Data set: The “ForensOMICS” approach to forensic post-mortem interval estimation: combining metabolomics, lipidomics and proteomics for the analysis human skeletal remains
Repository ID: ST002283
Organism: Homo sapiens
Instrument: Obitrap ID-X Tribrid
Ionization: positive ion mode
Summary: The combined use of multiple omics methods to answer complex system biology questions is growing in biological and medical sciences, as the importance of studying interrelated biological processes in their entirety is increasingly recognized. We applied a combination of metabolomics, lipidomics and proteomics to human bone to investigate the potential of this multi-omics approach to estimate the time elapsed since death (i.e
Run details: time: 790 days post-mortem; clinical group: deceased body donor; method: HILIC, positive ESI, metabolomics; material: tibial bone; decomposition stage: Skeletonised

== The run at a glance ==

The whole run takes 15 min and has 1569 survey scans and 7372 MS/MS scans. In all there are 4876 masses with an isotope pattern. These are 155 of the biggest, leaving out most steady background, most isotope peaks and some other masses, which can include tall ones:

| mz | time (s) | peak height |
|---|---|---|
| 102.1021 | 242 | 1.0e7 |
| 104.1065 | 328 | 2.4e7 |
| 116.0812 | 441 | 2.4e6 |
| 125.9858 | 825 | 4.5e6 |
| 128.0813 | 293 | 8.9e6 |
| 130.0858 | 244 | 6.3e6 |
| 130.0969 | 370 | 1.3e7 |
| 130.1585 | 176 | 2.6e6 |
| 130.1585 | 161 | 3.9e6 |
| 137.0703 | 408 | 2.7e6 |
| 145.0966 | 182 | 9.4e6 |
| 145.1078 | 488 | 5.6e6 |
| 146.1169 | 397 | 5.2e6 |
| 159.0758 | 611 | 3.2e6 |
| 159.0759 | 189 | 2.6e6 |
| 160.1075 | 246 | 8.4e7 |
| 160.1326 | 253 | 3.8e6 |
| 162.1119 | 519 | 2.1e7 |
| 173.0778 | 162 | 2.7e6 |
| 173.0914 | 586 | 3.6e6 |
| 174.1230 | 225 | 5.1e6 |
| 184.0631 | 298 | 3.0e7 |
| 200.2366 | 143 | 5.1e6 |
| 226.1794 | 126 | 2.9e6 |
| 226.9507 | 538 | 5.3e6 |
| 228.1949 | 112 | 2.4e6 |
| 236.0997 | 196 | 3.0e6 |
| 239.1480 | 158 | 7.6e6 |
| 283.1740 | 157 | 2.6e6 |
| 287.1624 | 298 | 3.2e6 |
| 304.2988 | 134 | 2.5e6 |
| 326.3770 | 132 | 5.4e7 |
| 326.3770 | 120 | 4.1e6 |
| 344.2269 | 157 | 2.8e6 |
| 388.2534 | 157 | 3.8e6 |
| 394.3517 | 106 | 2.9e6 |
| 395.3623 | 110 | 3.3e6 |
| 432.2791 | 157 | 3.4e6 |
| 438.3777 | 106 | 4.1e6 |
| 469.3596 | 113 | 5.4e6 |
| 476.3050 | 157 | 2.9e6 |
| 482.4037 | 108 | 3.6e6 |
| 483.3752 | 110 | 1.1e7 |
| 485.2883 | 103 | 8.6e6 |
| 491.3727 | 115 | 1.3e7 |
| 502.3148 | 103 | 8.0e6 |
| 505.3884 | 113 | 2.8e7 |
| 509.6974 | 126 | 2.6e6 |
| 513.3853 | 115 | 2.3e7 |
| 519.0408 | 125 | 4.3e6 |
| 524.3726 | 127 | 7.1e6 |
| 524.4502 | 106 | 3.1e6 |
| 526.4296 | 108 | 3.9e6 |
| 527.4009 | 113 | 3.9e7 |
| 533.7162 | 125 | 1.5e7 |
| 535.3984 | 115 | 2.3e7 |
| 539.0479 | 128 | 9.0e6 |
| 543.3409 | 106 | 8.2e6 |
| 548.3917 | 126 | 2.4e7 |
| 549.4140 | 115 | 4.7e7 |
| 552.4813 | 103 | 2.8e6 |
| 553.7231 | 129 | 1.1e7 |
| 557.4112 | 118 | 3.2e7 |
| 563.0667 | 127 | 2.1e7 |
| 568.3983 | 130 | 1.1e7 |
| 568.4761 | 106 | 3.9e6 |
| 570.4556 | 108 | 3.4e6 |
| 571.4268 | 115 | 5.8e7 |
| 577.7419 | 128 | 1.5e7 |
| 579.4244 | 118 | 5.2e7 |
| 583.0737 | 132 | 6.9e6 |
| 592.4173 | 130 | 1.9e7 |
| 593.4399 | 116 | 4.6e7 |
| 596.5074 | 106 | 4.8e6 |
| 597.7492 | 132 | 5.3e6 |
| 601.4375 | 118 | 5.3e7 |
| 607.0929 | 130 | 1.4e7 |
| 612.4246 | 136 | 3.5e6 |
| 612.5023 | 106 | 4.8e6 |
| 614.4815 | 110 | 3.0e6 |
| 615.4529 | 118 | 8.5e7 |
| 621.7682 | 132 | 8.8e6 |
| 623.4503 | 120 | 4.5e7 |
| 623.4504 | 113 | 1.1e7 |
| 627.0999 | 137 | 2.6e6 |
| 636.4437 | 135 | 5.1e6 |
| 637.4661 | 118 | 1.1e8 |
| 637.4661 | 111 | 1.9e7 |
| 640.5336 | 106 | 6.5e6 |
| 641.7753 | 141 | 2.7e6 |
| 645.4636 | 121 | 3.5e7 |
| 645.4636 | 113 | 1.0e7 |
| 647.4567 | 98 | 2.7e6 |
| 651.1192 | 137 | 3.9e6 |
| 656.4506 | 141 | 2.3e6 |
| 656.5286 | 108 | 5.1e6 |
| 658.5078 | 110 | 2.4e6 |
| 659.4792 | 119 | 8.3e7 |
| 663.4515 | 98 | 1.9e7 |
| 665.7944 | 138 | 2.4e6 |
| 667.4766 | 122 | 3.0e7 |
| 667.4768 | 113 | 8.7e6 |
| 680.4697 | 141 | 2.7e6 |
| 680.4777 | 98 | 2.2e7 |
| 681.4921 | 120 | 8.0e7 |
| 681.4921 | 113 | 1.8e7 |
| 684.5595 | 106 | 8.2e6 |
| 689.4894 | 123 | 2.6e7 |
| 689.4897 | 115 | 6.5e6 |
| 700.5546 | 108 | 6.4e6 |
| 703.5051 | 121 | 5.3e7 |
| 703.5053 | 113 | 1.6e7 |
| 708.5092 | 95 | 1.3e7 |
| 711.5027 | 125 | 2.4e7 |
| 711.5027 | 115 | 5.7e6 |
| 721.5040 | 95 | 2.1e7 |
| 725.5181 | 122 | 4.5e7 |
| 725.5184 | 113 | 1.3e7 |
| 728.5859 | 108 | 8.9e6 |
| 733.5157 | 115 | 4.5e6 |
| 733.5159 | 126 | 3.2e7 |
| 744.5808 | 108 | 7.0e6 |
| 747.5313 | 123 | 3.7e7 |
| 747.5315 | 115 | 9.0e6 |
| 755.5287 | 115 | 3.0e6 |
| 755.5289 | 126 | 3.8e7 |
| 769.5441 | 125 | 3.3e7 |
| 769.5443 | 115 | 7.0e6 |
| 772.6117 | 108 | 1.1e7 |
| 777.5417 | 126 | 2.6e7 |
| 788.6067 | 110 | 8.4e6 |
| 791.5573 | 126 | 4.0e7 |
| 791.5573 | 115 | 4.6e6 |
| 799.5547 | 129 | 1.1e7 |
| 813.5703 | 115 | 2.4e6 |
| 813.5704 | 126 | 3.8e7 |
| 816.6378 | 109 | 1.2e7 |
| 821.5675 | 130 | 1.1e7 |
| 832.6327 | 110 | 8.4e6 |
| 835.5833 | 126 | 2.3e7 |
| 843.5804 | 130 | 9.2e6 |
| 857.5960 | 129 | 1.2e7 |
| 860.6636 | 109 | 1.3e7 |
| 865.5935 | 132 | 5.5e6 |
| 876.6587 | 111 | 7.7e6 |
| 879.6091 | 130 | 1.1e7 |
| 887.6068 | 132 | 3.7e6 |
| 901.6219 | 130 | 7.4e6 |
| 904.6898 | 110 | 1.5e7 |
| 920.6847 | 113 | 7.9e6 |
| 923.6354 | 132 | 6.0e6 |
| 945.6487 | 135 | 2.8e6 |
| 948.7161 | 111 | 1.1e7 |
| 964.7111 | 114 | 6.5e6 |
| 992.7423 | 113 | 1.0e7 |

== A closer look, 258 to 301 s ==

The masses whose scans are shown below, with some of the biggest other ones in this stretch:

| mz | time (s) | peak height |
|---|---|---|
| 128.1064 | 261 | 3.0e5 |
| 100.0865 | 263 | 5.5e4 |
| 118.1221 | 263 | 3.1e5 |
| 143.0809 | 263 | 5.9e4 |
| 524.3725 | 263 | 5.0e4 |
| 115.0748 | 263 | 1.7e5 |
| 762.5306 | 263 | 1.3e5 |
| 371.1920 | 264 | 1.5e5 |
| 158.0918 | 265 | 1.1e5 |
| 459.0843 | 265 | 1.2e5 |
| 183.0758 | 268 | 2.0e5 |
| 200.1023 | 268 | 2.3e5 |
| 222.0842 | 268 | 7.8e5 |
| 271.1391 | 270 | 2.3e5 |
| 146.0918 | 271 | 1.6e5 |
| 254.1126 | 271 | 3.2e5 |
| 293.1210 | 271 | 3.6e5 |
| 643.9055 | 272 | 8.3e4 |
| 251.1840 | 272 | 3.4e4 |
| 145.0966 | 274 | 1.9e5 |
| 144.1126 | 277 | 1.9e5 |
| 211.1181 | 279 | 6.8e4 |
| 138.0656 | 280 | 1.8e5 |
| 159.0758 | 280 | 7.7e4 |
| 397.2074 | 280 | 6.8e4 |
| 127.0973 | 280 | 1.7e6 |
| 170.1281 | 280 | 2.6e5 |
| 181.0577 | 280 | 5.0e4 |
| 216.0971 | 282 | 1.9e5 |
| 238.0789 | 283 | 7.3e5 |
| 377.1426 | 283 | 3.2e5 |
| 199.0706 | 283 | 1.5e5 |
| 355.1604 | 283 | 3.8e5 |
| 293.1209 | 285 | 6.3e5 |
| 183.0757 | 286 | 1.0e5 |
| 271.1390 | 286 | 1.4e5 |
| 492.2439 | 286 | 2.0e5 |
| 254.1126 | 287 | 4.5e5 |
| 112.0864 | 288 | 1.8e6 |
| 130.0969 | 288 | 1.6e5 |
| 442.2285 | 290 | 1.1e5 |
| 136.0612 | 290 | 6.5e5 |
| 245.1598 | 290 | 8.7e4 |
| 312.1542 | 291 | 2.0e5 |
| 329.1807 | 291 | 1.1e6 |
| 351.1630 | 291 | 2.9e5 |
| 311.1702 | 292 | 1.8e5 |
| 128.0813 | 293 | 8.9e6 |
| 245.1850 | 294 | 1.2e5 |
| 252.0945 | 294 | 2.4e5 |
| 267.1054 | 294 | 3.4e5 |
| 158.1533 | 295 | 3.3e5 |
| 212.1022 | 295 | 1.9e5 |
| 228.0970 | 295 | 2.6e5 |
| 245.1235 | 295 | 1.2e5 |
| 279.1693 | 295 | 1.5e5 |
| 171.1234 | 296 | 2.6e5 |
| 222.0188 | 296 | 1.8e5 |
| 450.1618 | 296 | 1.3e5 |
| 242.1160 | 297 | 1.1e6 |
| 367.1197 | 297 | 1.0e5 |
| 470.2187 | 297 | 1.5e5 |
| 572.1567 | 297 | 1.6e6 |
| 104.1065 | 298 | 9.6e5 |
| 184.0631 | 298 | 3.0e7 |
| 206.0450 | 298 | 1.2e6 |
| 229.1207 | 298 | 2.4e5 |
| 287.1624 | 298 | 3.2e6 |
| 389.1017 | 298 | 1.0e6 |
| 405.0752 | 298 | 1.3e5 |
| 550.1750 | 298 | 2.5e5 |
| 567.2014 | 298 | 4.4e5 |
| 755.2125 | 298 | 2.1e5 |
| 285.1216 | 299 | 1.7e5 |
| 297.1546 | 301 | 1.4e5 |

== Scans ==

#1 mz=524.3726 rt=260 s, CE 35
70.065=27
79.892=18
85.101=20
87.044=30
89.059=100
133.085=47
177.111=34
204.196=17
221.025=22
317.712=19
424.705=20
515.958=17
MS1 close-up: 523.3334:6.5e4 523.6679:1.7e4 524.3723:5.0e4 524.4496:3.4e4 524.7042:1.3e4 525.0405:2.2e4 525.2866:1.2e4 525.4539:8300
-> Not annotated.

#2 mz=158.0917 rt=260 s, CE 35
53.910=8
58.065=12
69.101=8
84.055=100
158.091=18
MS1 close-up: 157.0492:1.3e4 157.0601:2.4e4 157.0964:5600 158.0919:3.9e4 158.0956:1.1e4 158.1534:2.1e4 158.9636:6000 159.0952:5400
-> C6H12N3O2+; most likely C6H11N3O2 as [M+H]+. No structure assigned. The spectrum may be mixed.
Structure candidates for C6H11N3O2 [M+H]+, most likely first:
ethyl 5-amino-4,5-dihydro-1H-imidazole-4-carboxylate, CCOC(=O)C1N=CNC1N, p=7%
2-amino-4-ethoxy-3-methyl-4H-imidazol-5-one, CCOC1C(=O)N=C(N)N1C, p=4%
not listed, p=89%

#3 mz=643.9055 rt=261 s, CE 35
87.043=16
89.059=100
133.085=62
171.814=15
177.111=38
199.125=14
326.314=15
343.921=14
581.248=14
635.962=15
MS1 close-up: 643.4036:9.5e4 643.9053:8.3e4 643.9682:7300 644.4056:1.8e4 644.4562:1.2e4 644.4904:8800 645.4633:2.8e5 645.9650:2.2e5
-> No confident match or formula. The spectrum may be mixed.

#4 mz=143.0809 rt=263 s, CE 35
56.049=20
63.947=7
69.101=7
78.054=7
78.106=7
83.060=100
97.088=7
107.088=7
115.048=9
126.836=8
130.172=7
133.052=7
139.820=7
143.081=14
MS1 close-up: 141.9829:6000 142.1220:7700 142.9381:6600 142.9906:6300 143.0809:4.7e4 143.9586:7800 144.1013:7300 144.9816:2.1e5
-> Neutral losses: C2H4O2 to 83.060. C6H11N2O2+; most likely C6H10N2O2 as [M+H]+. No structure assigned. Likely class: Carboxylic acids and derivatives.

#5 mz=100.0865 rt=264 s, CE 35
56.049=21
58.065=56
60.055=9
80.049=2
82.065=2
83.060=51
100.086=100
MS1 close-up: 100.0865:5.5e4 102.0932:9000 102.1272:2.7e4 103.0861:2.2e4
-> Assigned ions: 83.060 C4H7N2+, 58.065 C3H8N+, 56.049 C3H6N+. The ion is C4H10N3+.

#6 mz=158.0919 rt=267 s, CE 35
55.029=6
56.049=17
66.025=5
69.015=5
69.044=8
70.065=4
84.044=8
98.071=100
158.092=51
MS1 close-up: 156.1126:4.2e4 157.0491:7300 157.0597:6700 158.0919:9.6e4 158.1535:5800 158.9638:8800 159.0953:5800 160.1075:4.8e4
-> C6H12N3O2+; most likely C6H11N3O2 as [M+H]+. No structure assigned.
Structure candidates for C6H11N3O2 [M+H]+, most likely first:
methyl 2-amino-1,4,5,6-tetrahydropyrimidine-6-carboxylate, COC(=O)C1CCN=C(N)N1, p=12%
methyl 2-(2-amino-4,5-dihydroimidazol-1-yl)acetate, COC(=O)CN1CCN=C1N, p=7%
not listed, p=81%

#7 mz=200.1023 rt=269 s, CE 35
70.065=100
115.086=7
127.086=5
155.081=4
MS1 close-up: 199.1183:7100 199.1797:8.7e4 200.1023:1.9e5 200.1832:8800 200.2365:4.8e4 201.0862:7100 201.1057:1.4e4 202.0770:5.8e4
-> Fragments: 115.086 C5H11N2O+, 70.065 C4H8N+. C8H14N3O3+; most likely C8H13N3O3 as [M+H]+. No structure assigned.
Structure candidates for C8H13N3O3 [M+H]+, most likely first:
1-(2-formamidoacetyl)pyrrolidine-2-carboxamide, NC(=O)C1CCCN1C(=O)CNC=O, p=42%
not listed, p=58%

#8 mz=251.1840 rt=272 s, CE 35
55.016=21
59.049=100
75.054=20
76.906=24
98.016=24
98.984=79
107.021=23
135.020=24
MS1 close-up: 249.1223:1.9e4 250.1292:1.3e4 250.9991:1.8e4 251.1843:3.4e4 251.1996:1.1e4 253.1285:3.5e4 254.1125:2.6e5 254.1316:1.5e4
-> Tentative composition C12H27O5+. A better scan would help confirm this. Some main peaks are unassigned, so the spectrum may be mixed.

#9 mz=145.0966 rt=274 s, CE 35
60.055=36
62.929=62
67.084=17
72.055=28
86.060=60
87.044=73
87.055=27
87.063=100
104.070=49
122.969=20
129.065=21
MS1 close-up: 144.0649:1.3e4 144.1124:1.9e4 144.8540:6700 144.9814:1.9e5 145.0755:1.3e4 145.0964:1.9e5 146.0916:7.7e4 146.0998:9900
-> The ion is C6H13N2O2+. Some main peaks are unassigned, so the spectrum may be mixed. The spectrum may be mixed.

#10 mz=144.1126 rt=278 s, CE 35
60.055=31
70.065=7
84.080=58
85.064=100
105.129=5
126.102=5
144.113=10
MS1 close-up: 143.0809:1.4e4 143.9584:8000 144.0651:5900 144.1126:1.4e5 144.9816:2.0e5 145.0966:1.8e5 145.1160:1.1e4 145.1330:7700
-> C6H14N3O+; most likely C6H13N3O as [M+H]+. No structure assigned.
Structure candidates for C6H13N3O [M+H]+, most likely first:
2-(4-oxopentyl)guanidine, CC(=O)CCCN=C(N)N, p=28%
not listed, p=72%

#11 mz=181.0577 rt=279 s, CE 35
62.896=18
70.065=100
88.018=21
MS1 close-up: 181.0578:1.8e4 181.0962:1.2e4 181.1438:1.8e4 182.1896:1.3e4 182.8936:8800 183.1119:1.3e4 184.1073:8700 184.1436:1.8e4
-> C6H10N2NaO3+; most likely C6H10N2O3 as [M+Na]+. No structure assigned. Likely class: Carboxylic acids and derivatives. This ion alone may not settle the call.

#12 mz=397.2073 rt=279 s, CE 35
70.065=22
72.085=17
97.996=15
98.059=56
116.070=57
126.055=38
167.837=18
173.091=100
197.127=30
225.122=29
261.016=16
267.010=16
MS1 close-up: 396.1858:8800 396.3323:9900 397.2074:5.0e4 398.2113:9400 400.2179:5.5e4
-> Assigned ions: 173.091 C7H13N2O3+, 116.070 C5H10NO2+, 98.059 C5H8NO+. C18H29N4O6+; most likely C18H28N4O6 as [M+H]+. No structure assigned.
Structure candidates for C18H28N4O6 [M+H]+, most likely first:
CC(C)C(NC(=O)C1CCCN1C=O)C(=O)NCC(=O)N1CCCC1C(=O)O (in silico), p=20%
not listed, p=80%

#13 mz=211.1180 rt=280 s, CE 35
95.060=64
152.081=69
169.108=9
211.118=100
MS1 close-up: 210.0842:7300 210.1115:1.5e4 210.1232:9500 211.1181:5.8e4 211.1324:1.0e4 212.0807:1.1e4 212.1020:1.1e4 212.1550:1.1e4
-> Neutral losses: C2H2O to 169.108. Fragments: 169.108 C7H13N4O+, 152.081 C7H10N3O+, 95.060 C5H7N2+. C9H15N4O2+; most likely C9H14N4O2 as [M+H]+. No structure assigned.

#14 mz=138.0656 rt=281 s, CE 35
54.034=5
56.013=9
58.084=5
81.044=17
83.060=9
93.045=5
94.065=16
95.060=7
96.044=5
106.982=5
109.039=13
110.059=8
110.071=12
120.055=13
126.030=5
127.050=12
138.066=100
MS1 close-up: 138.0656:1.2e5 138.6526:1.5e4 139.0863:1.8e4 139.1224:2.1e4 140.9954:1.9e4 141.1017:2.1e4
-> Fragments: 120.055 C6H6N3+, 81.044 C4H5N2+. C6H8N3O+; most likely C6H7N3O as [M+H]+. No structure assigned.

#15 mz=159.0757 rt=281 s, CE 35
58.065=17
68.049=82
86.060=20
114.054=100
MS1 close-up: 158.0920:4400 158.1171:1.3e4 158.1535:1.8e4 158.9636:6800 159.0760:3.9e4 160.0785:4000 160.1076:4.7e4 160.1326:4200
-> C6H11N2O3+; most likely C6H10N2O3 as [M+H]+. No structure assigned. Likely class: Carboxylic acids and derivatives.
Structure candidates for C6H10N2O3 [M+H]+, most likely first:
oxiracetam, NC(=O)CN1CC(O)CC1=O, p=46%
5-carbamoylpyrrolidine-2-carboxylic acid, NC(=O)C1CCC(C(=O)O)N1, p=23%
5-amino-6-oxopiperidine-2-carboxylic acid, NC1CCC(C(=O)O)NC1=O, p=4%
not listed, p=27%

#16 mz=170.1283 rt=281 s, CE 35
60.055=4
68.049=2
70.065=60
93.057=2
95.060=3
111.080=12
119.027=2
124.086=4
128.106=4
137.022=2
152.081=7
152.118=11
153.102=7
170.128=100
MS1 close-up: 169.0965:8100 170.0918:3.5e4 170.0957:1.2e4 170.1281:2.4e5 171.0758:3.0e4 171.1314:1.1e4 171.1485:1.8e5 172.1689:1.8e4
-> Fragments: 152.118 C8H14N3+, 111.080 C7H11O+, 70.065 C4H8N+. The ion is C8H16N3O+.

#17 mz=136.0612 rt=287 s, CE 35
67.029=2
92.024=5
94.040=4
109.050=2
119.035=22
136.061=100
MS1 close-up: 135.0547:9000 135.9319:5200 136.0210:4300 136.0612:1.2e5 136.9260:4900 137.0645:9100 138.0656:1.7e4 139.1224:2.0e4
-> Putatively Adenine (C5H5N5, [M+H]+): n1c[nH]c2ncnc(N)c12

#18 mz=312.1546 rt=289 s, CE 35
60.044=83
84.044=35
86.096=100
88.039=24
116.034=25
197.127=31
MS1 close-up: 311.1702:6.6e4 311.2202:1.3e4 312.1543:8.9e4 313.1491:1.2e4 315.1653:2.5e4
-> The ion is C14H22N3O5+.

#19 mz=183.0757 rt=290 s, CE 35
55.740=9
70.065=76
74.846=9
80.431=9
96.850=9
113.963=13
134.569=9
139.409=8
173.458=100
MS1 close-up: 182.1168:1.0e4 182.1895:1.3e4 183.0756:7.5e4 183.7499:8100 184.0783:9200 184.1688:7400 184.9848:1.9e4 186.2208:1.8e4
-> C8H11N2O3+; most likely C8H10N2O3 as [M+H]+. No structure assigned. Some main peaks are unassigned, so the spectrum may be mixed.

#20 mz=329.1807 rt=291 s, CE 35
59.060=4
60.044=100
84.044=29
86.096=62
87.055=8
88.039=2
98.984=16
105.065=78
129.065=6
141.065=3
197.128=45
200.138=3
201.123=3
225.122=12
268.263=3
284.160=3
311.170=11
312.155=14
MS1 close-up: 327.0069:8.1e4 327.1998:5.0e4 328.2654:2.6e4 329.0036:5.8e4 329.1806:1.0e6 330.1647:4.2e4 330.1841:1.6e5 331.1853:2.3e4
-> Assigned product ions: 105.065 C3H9N2O2+, 60.044 C2H6NO+. C14H25N4O5+; most likely C14H24N4O5 as [M+H]+. No structure assigned.
Structure candidates for C14H24N4O5 [M+H]+, most likely first:
CC(C)CC(NC(=O)C1CCC(=O)N1)C(=O)NC(CO)C(N)=O (in silico), p=15%
not listed, p=85%

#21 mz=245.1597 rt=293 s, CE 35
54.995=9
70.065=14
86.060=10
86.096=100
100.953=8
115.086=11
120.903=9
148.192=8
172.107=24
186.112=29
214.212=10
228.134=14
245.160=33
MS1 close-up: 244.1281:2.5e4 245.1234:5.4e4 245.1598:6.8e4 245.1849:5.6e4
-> Fragments: 228.134 C10H18N3O3+, 186.112 C9H16NO3+, 172.107 C7H14N3O2+, 115.086 C5H11N2O+, 86.096 C5H12N+, 70.065 C4H8N+. C10H21N4O3+; most likely C10H20N4O3 as [M+H]+. No structure assigned. The spectrum may be mixed.
Structure candidates for C10H20N4O3 [M+H]+, most likely first:
CCC(=O)NC(CCCN=C(N)N)C(=O)OC, p=5%
C4:0 N-Acyl Arginine, CCCC(=O)NC(CCCNC(=N)N)C(=O)O (in silico), p=5%
not listed, p=90%

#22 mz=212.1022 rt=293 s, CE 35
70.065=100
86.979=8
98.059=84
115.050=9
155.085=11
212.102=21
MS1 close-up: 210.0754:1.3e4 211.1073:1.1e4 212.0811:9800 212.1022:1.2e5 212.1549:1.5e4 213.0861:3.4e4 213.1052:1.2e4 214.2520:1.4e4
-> Assigned ions: 115.050 C4H7N2O2+, 98.059 C5H8NO+, 70.065 C4H8N+. The ion is C9H14N3O3+.

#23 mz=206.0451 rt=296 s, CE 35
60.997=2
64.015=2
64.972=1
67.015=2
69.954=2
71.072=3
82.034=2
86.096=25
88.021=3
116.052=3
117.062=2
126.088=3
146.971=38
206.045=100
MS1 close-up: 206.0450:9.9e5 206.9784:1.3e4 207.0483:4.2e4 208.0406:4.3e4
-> Neutral losses: C3H9N to 146.971. [M+Na]+ of C5H13NO4S, probably choline sulfate, C[N+](C)(C)CCOS(=O)(=O)[O-]. Likely class: Organic sulfuric acids and derivatives.
Structure candidates for C5H13NO4S [M+Na]+, most likely first:
choline sulfate, C[N+](C)(C)CCOS(=O)(=O)[O-], p=79%
not listed, p=21%

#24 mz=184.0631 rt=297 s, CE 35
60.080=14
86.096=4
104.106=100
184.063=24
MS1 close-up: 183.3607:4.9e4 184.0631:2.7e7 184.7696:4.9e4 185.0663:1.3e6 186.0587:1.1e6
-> Elutes with scan 23, and together they fit one molecule, C5H13NO4S, as [M+Na]+ there and [M+H]+ here. That would make the ion C5H14NO4S+.

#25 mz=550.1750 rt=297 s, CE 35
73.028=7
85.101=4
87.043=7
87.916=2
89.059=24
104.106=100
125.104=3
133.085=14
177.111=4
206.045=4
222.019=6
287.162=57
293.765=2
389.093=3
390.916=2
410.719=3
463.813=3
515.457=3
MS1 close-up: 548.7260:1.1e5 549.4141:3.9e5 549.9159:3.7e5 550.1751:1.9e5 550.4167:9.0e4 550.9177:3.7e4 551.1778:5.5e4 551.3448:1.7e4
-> Unknown. The spectrum may be mixed.

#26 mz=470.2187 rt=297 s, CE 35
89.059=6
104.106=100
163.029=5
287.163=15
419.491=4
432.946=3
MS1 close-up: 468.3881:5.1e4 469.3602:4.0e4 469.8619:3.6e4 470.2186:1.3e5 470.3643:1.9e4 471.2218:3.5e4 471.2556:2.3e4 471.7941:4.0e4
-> Ranked ion formulas (unconfirmed): C23H36NO7S+, score 0.60.

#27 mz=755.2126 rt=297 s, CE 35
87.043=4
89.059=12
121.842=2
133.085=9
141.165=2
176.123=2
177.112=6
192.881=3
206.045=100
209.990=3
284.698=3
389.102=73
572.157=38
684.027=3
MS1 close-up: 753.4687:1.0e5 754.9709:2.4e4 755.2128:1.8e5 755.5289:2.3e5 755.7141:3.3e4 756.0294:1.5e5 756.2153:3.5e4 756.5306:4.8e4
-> Unknown. The spectrum may be mixed.

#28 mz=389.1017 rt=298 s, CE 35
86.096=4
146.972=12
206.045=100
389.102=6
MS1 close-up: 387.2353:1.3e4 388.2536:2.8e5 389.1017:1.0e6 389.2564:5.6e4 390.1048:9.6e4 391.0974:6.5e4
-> Elutes with scan 23, and together they fit one molecule, C5H13NO4S, as [M+Na]+ there and [2M+Na]+ here. [2M+Na]+ of C5H13NO4S, probably choline sulfate, C[N+](C)(C)CCOS(=O)(=O)[O-]. This ion alone may not settle the call.

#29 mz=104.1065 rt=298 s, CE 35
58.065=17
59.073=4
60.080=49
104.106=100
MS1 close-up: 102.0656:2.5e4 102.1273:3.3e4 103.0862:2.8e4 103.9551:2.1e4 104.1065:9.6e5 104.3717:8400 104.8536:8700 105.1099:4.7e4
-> Fragment formulas: 60.080 C3H10N+, 58.065 C3H8N+. The ion is C5H14NO+. Likely class: Organonitrogen compounds. Possibly formed in the source.

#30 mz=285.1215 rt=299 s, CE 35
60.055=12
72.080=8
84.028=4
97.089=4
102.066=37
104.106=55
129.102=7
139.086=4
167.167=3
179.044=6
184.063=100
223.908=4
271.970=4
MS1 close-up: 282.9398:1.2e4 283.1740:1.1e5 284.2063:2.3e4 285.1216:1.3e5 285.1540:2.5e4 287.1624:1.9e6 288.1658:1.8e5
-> Unknown.

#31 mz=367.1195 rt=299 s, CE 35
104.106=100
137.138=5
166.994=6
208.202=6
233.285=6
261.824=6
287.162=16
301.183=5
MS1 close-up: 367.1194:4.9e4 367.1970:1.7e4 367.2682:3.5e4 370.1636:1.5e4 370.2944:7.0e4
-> Tentatively choline sulfate, C[N+](C)(C)CCOS(=O)(=O)[O-] (C5H13NO4S, [2M+H]+). This ion alone may not settle the call. The spectrum may be mixed.

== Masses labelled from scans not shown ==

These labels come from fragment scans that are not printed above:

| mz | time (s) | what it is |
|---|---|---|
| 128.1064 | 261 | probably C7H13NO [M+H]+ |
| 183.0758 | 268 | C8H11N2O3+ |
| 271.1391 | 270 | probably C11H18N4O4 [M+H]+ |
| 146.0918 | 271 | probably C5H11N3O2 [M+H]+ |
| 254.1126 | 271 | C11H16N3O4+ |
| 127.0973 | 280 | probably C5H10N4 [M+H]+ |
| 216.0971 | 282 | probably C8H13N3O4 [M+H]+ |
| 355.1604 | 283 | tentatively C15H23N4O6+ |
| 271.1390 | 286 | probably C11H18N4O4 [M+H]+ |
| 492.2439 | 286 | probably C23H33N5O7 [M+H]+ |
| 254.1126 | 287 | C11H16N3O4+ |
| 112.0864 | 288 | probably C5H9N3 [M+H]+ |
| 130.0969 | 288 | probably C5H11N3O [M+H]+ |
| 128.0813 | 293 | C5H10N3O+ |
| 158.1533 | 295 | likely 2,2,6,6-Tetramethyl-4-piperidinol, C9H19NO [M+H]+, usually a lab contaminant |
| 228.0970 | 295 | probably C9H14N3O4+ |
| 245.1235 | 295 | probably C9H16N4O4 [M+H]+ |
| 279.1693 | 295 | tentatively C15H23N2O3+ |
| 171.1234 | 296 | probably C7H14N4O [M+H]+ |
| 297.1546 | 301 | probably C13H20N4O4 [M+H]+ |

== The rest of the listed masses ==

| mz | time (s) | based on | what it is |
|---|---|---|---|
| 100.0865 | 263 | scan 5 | C4H10N3+ |
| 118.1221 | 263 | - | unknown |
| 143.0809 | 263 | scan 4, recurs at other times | probably C6H10N2O2 [M+H]+ (perhaps background, or a peak's tail) |
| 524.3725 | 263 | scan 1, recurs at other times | unknown (perhaps background, or a peak's tail) |
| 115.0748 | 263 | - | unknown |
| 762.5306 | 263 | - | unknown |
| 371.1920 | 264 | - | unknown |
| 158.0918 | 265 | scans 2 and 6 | probably C6H11N3O2 [M+H]+ (the spectrum may be mixed) |
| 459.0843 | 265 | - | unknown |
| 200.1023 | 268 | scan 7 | probably C8H13N3O3 [M+H]+ |
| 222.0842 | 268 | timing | probably [M+Na]+ of the molecule that gives 200.1023 (C8H13N3O3) |
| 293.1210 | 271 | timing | probably [M+Na]+ of the molecule that gives 271.1391 (C11H18N4O4) |
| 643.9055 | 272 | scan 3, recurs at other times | unknown (perhaps background, or a peak's tail) |
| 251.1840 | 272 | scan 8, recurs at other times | tentatively C12H27O5+ (the spectrum may be mixed) (perhaps background, or a peak's tail) |
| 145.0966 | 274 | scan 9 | probably C6H13N2O2+ (the spectrum may be mixed) |
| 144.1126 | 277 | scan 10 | probably C6H13N3O [M+H]+ |
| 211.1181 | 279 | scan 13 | probably C9H14N4O2 [M+H]+ |
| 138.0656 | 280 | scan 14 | probably C6H7N3O [M+H]+ |
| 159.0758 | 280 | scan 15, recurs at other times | probably C6H10N2O3 [M+H]+ (perhaps background, or a peak's tail) |
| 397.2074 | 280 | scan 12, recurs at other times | probably C18H28N4O6 [M+H]+ (perhaps background, or a peak's tail) |
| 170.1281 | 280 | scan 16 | C8H16N3O+ |
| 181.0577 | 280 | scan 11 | probably C6H10N2O3 [M+Na]+ |
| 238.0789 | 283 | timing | probably [M+Na]+ of the molecule that gives 216.0971 (C8H13N3O4) |
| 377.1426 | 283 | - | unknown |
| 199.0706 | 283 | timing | probably [M+H-NH3]+ of the molecule that gives 216.0971 (C8H13N3O4) |
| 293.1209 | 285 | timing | probably [M+Na]+ of the molecule that gives 271.1390 (C11H18N4O4) |
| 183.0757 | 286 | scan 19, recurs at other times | probably C8H10N2O3 [M+H]+ (the spectrum may be mixed) (perhaps background, or a peak's tail) |
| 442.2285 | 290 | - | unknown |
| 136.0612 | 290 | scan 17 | putatively Adenine, C5H5N5 [M+H]+ |
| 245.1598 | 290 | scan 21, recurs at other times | probably C10H20N4O3 [M+H]+ (the spectrum may be mixed) (perhaps background, or a peak's tail) |
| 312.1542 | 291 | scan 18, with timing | probably [M+H-NH3]+ of the molecule that gives 329.1807 (C14H24N4O5) |
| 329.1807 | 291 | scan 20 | probably C14H24N4O5 [M+H]+ |
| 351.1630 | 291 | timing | probably [M+Na]+ of the molecule that gives 329.1807 (C14H24N4O5) |
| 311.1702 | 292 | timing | probably [M+H-H2O]+ of the molecule that gives 329.1807 (C14H24N4O5) |
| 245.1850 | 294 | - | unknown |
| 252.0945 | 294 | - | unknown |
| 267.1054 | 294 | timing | probably [M+Na]+ of the molecule that gives 245.1235 (C9H16N4O4) |
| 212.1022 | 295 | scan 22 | C9H14N3O3+ |
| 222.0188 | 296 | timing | probably [M+K]+ of the molecule that gives 206.0450 (likely choline sulfate) |
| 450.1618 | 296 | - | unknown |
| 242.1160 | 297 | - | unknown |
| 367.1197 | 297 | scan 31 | tentatively choline sulfate, C5H13NO4S [2M+H]+ (the spectrum may be mixed) |
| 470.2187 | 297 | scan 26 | unknown |
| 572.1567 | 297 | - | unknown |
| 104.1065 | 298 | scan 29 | C5H14NO+ |
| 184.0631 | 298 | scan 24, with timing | probably [M+H]+ of the molecule that gives 206.0450 (likely choline sulfate) |
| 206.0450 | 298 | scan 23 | likely choline sulfate, C5H13NO4S [M+Na]+ |
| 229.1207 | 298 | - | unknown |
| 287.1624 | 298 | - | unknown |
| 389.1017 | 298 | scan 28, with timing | probably [2M+Na]+ of the molecule that gives 206.0450 (likely choline sulfate) |
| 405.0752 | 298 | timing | probably [2M+K]+ of the molecule that gives 206.0450 (likely choline sulfate) |
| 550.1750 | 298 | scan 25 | unknown |
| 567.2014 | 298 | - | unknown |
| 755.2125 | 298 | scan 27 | unknown |
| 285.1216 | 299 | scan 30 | unknown |

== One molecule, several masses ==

- At 268 s, 2 masses probably come from one molecule, C8H13N3O3: 200.1023 [M+H]+ and 222.0842 [M+Na]+.
- At 270 s, 2 masses probably come from one molecule, C11H18N4O4: 271.1391 [M+H]+ and 293.1210 [M+Na]+.
- At 282 s, 3 masses probably come from one molecule, C8H13N3O4: 216.0971 [M+H]+, 238.0789 [M+Na]+ and 199.0706 [M+H-NH3]+.
- At 286 s, 2 masses probably come from one molecule, C11H18N4O4: 271.1390 [M+H]+ and 293.1209 [M+Na]+.
- At 291 s, 4 masses probably come from one molecule, C14H24N4O5: 329.1807 [M+H]+, 351.1630 [M+Na]+, 311.1702 [M+H-H2O]+ and 312.1542 [M+H-NH3]+.
- At 295 s, 2 masses probably come from one molecule, C9H16N4O4: 245.1235 [M+H]+ and 267.1054 [M+Na]+.
- At 298 s, 5 masses probably come from one molecule, likely choline sulfate (C5H13NO4S): 206.0450 [M+Na]+, 184.0631 [M+H]+, 222.0188 [M+K]+, 389.1017 [2M+Na]+ and 405.0752 [2M+K]+.